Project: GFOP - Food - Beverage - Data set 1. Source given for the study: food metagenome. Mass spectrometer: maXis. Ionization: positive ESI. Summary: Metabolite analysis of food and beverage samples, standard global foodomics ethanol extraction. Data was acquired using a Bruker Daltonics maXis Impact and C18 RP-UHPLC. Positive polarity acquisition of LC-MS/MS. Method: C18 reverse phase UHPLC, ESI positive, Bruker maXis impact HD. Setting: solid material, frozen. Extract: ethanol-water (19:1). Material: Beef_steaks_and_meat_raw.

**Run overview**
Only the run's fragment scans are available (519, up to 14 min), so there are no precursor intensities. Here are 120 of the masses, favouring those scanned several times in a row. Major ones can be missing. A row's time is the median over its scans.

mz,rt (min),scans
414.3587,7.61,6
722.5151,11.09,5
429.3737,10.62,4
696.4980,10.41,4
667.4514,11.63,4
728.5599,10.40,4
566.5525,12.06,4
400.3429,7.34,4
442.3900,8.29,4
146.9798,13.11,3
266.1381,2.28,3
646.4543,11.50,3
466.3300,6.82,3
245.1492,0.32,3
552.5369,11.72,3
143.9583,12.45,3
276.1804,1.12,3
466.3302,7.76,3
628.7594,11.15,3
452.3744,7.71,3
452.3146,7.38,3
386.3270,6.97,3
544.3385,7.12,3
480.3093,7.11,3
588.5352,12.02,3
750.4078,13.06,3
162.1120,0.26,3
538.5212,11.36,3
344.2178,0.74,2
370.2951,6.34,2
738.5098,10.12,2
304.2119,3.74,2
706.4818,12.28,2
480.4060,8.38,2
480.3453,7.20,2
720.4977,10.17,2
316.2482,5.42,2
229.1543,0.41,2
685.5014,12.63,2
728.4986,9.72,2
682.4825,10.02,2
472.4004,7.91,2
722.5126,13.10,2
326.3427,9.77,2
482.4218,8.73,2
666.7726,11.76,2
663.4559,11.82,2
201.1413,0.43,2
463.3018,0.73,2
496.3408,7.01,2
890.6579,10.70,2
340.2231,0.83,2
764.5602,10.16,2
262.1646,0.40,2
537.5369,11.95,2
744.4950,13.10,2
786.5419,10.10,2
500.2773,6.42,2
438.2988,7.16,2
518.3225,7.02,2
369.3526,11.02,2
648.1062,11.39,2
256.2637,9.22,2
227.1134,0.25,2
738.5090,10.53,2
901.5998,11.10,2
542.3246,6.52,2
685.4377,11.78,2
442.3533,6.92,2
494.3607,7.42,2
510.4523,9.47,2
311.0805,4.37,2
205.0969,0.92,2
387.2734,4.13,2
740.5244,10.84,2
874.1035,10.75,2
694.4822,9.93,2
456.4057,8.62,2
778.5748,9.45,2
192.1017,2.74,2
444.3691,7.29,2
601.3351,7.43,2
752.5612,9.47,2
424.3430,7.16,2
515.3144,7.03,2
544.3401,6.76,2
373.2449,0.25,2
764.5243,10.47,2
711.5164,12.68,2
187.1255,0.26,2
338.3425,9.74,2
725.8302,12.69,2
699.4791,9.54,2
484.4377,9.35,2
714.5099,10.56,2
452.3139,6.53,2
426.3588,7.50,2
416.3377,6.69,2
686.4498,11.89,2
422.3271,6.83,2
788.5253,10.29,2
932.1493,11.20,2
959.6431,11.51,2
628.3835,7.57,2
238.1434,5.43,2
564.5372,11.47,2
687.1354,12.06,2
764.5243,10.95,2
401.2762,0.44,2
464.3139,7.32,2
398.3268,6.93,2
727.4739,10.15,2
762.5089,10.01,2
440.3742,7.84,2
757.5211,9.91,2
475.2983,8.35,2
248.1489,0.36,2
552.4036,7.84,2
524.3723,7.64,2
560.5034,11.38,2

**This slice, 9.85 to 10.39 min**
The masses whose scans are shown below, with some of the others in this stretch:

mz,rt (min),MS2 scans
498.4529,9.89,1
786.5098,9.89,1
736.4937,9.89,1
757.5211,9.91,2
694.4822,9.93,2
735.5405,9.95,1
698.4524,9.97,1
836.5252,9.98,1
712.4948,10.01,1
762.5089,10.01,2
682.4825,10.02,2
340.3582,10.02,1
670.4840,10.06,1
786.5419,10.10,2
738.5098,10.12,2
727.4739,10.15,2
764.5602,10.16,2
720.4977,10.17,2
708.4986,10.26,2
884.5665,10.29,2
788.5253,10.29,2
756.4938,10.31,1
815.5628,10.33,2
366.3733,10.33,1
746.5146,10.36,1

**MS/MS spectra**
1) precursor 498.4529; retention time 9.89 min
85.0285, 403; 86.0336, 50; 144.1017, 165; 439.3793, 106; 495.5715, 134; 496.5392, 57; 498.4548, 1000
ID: Fragments are those of a acylcarnitine. Mass fits CAR 23:0, C30H59NO4, as [M+H]+.
Annotated peaks: 85.0285 C4H5O2+; 144.1017 C7H14NO2+; 439.3793 C27H51O4+; 498.4548 C30H60NO4+ precursor

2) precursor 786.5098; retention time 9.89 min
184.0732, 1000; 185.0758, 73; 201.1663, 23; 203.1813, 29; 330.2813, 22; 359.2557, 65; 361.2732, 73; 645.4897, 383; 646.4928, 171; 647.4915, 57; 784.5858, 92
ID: Ion formula C45H73NO8P+; adduct and structure open. Estimated probability 0.97.
Annotated peaks: 184.0732 C5H15NO4P+; 359.2557 C23H35O3+; 361.2732 C23H37O3+; 645.4897 C43H65O4+

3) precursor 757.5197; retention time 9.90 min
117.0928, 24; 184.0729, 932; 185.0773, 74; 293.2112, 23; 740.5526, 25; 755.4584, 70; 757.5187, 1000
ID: Tentative composition C41H75NO9P+. What was isolated is the M+1 isotope of that ion. Estimated probability 0.67.

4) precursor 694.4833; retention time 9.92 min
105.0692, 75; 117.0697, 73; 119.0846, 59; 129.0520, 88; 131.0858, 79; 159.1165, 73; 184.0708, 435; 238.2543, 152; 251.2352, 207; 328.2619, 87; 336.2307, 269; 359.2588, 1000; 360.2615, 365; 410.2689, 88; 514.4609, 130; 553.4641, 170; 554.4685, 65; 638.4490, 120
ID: Ion formula C39H69NO7P+; adduct and structure open. Estimated probability 0.99.
Annotated peaks: 105.0692 C8H9+; 117.0697 C9H9+; 119.0846 C9H11+; 131.0858 C10H11+; 159.1165 C12H15+; 238.2543 C16H32N+; 251.2352 C17H31O+; 328.2619 C22H34NO+; 359.2588 C23H35O3+; 410.2689 C19H41NO6P+; 514.4609 C34H60NO2+; 553.4641 C37H61O3+; 638.4490 C36H65NO6P+

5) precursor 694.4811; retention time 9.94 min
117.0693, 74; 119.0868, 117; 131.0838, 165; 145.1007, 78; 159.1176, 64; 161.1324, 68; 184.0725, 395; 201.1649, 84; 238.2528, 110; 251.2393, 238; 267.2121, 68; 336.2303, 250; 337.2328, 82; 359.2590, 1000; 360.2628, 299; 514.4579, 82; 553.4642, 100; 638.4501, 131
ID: Ion formula C39H69NO7P+; adduct and structure open. Estimated probability 0.99.
Annotated peaks: 117.0693 C9H9+; 145.1007 C11H13+; 159.1176 C12H15+; 161.1324 C12H17+; 184.0725 C5H15NO4P+; 201.1649 C15H21+; 238.2528 C16H32N+; 267.2121 C20H27+; 359.2590 C23H35O3+; 553.4642 C37H61O3+; 638.4501 C36H65NO6P+

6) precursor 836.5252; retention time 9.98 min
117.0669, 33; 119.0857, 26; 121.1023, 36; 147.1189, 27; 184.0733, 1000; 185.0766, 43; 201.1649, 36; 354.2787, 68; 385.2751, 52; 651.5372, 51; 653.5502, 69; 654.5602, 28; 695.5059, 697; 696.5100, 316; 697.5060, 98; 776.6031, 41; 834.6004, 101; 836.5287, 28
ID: Tentative composition C49H75NO8P+. Estimated probability 0.59.
Annotated peaks: 184.0733 C5H15NO4P+; 385.2751 C25H37O3+; 695.5059 C47H67O4+; 836.5287 C49H75NO8P+ precursor

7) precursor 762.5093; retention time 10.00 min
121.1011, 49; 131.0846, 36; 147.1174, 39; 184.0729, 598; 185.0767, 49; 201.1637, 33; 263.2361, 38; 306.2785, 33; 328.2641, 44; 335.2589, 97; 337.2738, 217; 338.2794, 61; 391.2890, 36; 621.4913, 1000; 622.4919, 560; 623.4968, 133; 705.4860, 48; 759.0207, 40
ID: Ion formula C43H73NO8P+; adduct and structure open. Estimated probability 0.98.
Annotated peaks: 121.1011 C9H13+; 184.0729 C5H15NO4P+; 328.2641 C22H34NO+; 335.2589 C21H35O3+; 337.2738 C21H37O3+; 621.4913 C41H65O4+; 705.4860 C41H70O7P+

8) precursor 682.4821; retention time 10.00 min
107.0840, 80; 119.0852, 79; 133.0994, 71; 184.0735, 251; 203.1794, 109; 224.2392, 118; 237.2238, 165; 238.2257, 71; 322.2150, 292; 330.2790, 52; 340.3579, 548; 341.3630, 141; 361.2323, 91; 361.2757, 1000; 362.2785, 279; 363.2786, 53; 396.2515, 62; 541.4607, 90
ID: Ion formula C38H69NO7P+; adduct and structure open. Estimated probability 0.99.
Annotated peaks: 119.0852 C9H11+; 184.0735 C5H15NO4P+; 203.1794 C15H23+; 330.2790 C22H36NO+; 340.3579 C22H46NO+; 396.2515 C18H39NO6P+; 541.4607 C36H61O3+

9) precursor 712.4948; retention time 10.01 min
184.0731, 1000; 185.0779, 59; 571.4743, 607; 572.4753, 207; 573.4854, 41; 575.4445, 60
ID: Formula only (level 4): ion C39H71NO8P+; adduct uncertain.
Annotated peaks: 184.0731 C5H15NO4P+; 571.4743 C37H63O4+; 573.4854 C37H65O4+; 575.4445 C32H64O6P+

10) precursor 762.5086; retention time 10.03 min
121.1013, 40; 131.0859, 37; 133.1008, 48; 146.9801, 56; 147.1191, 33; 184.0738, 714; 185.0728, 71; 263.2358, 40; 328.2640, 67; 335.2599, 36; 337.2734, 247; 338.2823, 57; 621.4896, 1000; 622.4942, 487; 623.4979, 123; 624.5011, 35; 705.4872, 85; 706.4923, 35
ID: Ion formula C43H73NO8P+; adduct and structure open. Estimated probability 0.98. Class: Glycerophospholipids.
Annotated peaks: 133.1008 C10H13+; 184.0738 C5H15NO4P+; 263.2358 C18H31O+; 328.2640 C22H34NO+; 337.2734 C21H37O3+; 621.4896 C41H65O4+; 705.4872 C41H70O7P+

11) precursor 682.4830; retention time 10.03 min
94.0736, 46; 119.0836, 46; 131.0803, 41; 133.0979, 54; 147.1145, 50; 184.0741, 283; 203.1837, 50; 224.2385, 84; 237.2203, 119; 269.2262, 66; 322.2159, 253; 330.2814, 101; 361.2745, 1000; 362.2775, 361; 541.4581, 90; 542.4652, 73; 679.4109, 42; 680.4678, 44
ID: Ion formula C38H69NO7P+; adduct and structure open. Estimated probability 0.99.
Annotated peaks: 224.2385 C15H30N+; 237.2203 C16H29O+; 269.2262 C20H29+; 361.2745 C23H37O3+; 541.4581 C36H61O3+; 542.4652 C32H65NO3P+

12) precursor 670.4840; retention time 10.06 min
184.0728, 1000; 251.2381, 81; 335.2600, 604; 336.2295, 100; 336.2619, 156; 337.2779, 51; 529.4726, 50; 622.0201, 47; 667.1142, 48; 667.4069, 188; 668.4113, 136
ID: Tentative composition C37H69NO7P+. Estimated probability 0.59.
Annotated peaks: 184.0728 C5H15NO4P+; 251.2381 C17H31O+; 529.4726 C32H66O3P+

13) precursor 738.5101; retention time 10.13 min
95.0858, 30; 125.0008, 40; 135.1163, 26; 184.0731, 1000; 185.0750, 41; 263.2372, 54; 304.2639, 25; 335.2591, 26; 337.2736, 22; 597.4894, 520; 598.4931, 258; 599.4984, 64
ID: Ion formula C41H73NO8P+; adduct and structure open. Estimated probability 1.00.
Annotated peaks: 184.0731 C5H15NO4P+; 263.2372 C18H31O+; 597.4894 C39H65O4+

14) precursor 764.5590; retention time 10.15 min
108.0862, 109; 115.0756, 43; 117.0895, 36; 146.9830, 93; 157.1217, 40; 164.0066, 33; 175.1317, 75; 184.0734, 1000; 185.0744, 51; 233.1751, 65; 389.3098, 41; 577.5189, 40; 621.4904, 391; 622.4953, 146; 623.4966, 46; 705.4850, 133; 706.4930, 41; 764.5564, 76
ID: Likely formula C44H78NO7P ([M+H]+, ion C44H79NO7P+). This scan alone may not settle the call. Estimated probability 0.84.
Annotated peaks: 115.0756 C6H11O2+; 146.9830 C4H4O4P+; 157.1217 C9H17O2+; 175.1317 C9H19O3+; 184.0734 C5H15NO4P+; 233.1751 C12H25O4+; 577.5189 C37H69O4+; 621.4904 C41H65O4+; 705.4850 C41H70O7P+; 764.5564 C44H79NO7P+ precursor

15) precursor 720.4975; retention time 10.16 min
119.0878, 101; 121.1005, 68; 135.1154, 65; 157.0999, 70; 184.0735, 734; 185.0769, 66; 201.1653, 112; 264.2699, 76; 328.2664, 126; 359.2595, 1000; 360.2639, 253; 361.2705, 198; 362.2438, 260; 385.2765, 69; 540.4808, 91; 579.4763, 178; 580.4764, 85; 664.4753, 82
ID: Ion formula C41H71NO7P+; adduct and structure open. Estimated probability 0.98.
Annotated peaks: 121.1005 C9H13+; 135.1154 C10H15+; 157.0999 C12H13+; 184.0735 C5H15NO4P+; 264.2699 C18H34N+; 361.2705 C23H37O3+; 362.2438 C18H37NO4P+; 579.4763 C39H63O3+

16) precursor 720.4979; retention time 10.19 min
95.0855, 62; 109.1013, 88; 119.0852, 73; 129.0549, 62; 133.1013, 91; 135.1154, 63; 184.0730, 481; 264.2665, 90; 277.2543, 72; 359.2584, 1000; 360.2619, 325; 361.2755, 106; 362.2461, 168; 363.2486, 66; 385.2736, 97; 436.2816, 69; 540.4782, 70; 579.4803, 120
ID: Ion formula C41H71NO7P+; adduct and structure open. Estimated probability 0.98. Class: Glycerophospholipids.
Annotated peaks: 95.0855 C7H11+; 109.1013 C8H13+; 119.0852 C9H11+; 129.0549 C6H9O3+; 133.1013 C10H13+; 135.1154 C10H15+; 184.0730 C5H15NO4P+; 264.2665 C18H34N+; 359.2584 C23H35O3+; 436.2816 C21H43NO6P+; 540.4782 C36H62NO2+; 579.4803 C39H63O3+

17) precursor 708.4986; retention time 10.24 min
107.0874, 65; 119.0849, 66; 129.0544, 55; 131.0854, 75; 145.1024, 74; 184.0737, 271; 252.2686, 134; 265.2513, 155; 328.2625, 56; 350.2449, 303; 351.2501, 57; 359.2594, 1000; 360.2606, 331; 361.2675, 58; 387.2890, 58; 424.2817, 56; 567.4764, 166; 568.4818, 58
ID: Ion formula C40H71NO7P+; adduct and structure open. Estimated probability 0.99.
Annotated peaks: 119.0849 C9H11+; 129.0544 C6H9O3+; 131.0854 C10H11+; 184.0737 C5H15NO4P+; 252.2686 C17H34N+; 265.2513 C18H33O+; 328.2625 C22H34NO+; 359.2594 C23H35O3+; 387.2890 C25H39O3+; 424.2817 C20H43NO6P+; 567.4764 C38H63O3+

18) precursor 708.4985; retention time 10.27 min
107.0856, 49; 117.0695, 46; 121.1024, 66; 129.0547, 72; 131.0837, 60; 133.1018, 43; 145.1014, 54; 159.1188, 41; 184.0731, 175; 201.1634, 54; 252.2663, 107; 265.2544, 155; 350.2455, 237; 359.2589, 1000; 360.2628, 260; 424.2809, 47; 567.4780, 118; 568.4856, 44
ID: Ion formula C40H71NO7P+; adduct and structure open. Estimated probability 0.99.
Annotated peaks: 107.0856 C8H11+; 117.0695 C9H9+; 129.0547 C6H9O3+; 133.1018 C10H13+; 145.1014 C11H13+; 184.0731 C5H15NO4P+; 201.1634 C15H21+; 252.2663 C17H34N+; 359.2589 C23H35O3+; 424.2809 C20H43NO6P+; 567.4780 C38H63O3+; 568.4856 C34H67NO3P+

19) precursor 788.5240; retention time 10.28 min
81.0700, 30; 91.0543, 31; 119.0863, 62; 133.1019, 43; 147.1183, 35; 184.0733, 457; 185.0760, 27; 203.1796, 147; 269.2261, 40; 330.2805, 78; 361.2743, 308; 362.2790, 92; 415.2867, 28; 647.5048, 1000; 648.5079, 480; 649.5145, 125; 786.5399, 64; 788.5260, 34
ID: Ion formula C45H75NO8P+; adduct and structure open. Estimated probability 0.97. Class: Glycerophospholipids.
Annotated peaks: 119.0863 C9H11+; 133.1019 C10H13+; 184.0733 C5H15NO4P+; 203.1796 C15H23+; 330.2805 C22H36NO+; 361.2743 C23H37O3+; 647.5048 C43H67O4+; 788.5260 C45H75NO8P+ precursor

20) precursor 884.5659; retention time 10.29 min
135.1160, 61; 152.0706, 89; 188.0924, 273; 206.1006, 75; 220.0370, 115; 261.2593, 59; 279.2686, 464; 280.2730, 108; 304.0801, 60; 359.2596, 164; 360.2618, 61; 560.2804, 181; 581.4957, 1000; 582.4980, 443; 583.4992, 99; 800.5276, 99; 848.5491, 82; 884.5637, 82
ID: Likely formula C47H82NO12P ([M+H]+, ion C47H83NO12P+). Estimated probability 0.78.
Ranked candidates for C47H82NO12P [M+H]+: CCC=CCC=CCC=CCC=CCC=CCCCC(=O)OC(COC=CCCCCCCCCCCCCCC)COP(=O)(O)OCCNCC1(O)OCC(O)C(O)C1O (in silico): 0.17; other: 0.83
Annotated peaks: 135.1160 C10H15+; 152.0706 C8H10NO2+; 188.0924 C8H14NO4+; 206.1006 C8H16NO5+; 220.0370 C7H11NO5P+; 279.2686 C19H35O+; 560.2804 C23H47NO12P+; 581.4957 C39H65O3+; 884.5637 C47H83NO12P+ precursor

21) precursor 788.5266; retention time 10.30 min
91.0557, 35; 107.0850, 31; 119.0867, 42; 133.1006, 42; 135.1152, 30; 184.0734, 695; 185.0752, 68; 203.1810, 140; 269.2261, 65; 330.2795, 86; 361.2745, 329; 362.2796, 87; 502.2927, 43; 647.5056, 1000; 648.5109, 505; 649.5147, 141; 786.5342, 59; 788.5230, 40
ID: Ion formula C45H75NO8P+; adduct and structure open. Estimated probability 0.97.
Annotated peaks: 133.1006 C10H13+; 184.0734 C5H15NO4P+; 269.2261 C20H29+; 330.2795 C22H36NO+; 361.2745 C23H37O3+; 502.2927 C25H45NO7P+; 647.5056 C43H67O4+; 648.5109 C39H71NO4P+; 788.5230 C45H75NO8P+ precursor

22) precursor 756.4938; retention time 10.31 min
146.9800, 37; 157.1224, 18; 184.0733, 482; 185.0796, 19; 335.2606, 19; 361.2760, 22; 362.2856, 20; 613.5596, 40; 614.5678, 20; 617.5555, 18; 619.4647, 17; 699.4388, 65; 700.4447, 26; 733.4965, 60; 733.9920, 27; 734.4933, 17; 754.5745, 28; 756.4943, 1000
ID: A weak lead: PC 36:8, C44H72NO8P, [M+H-H2O]+. This scan alone may not settle the call. Estimated probability 0.70.
Annotated peaks: 184.0733 C5H15NO4P+; 362.2856 C26H36N+; 699.4388 C41H64O7P+; 756.4943 C44H71NO7P+ precursor

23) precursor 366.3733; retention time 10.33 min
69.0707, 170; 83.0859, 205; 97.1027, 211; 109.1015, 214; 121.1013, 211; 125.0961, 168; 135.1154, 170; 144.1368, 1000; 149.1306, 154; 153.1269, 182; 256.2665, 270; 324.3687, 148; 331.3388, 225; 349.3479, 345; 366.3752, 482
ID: Likely formula C24H47NO ([M+H]+, ion C24H48NO+). Estimated probability 0.79.
Annotated peaks: 69.0707 C5H9+; 83.0859 C6H11+; 109.1015 C8H13+; 121.1013 C9H13+; 125.0961 C8H13O+; 135.1154 C10H15+; 144.1368 C8H18NO+; 153.1269 C10H17O+; 349.3479 C24H45O+; 366.3752 C24H48NO+ precursor

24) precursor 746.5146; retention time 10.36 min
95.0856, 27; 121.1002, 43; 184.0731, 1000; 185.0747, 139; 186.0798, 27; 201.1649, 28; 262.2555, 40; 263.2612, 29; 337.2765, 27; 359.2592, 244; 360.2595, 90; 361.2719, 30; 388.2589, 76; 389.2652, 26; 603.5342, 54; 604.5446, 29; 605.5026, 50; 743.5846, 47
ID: Ion formula C43H73NO7P+; adduct and structure open. Estimated probability 0.99.
Annotated peaks: 121.1002 C9H13+; 184.0731 C5H15NO4P+; 359.2592 C23H35O3+; 388.2589 C20H39NO4P+; 603.5342 C39H71O4+; 605.5026 C38H70O3P+

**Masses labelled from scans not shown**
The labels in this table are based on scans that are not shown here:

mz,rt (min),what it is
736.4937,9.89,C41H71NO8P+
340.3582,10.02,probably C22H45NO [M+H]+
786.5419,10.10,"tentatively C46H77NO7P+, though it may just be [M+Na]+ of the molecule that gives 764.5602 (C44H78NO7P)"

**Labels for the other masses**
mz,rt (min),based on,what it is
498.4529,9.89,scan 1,"CAR 23:0, C30H59NO4 [M+H]+"
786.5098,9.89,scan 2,C45H73NO8P+
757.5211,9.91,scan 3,perhaps an isotope peak of C41H75NO9P+
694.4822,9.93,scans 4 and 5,C39H69NO7P+
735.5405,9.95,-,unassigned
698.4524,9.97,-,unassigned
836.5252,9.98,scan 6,tentatively C49H75NO8P+
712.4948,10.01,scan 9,C39H71NO8P+
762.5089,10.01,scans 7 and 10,C43H73NO8P+
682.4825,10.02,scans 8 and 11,C38H69NO7P+
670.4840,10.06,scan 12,tentatively C37H69NO7P+
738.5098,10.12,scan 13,C41H73NO8P+
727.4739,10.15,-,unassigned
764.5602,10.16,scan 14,probably C44H78NO7P [M+H]+
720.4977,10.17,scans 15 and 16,C41H71NO7P+
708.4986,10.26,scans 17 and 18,C40H71NO7P+
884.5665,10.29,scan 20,probably C47H82NO12P [M+H]+
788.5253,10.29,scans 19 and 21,C45H75NO8P+
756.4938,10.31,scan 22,"tentatively PC 36:8, C44H72NO8P [M+H-H2O]+"
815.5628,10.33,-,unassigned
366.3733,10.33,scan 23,probably C24H47NO [M+H]+
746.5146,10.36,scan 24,C43H73NO7P+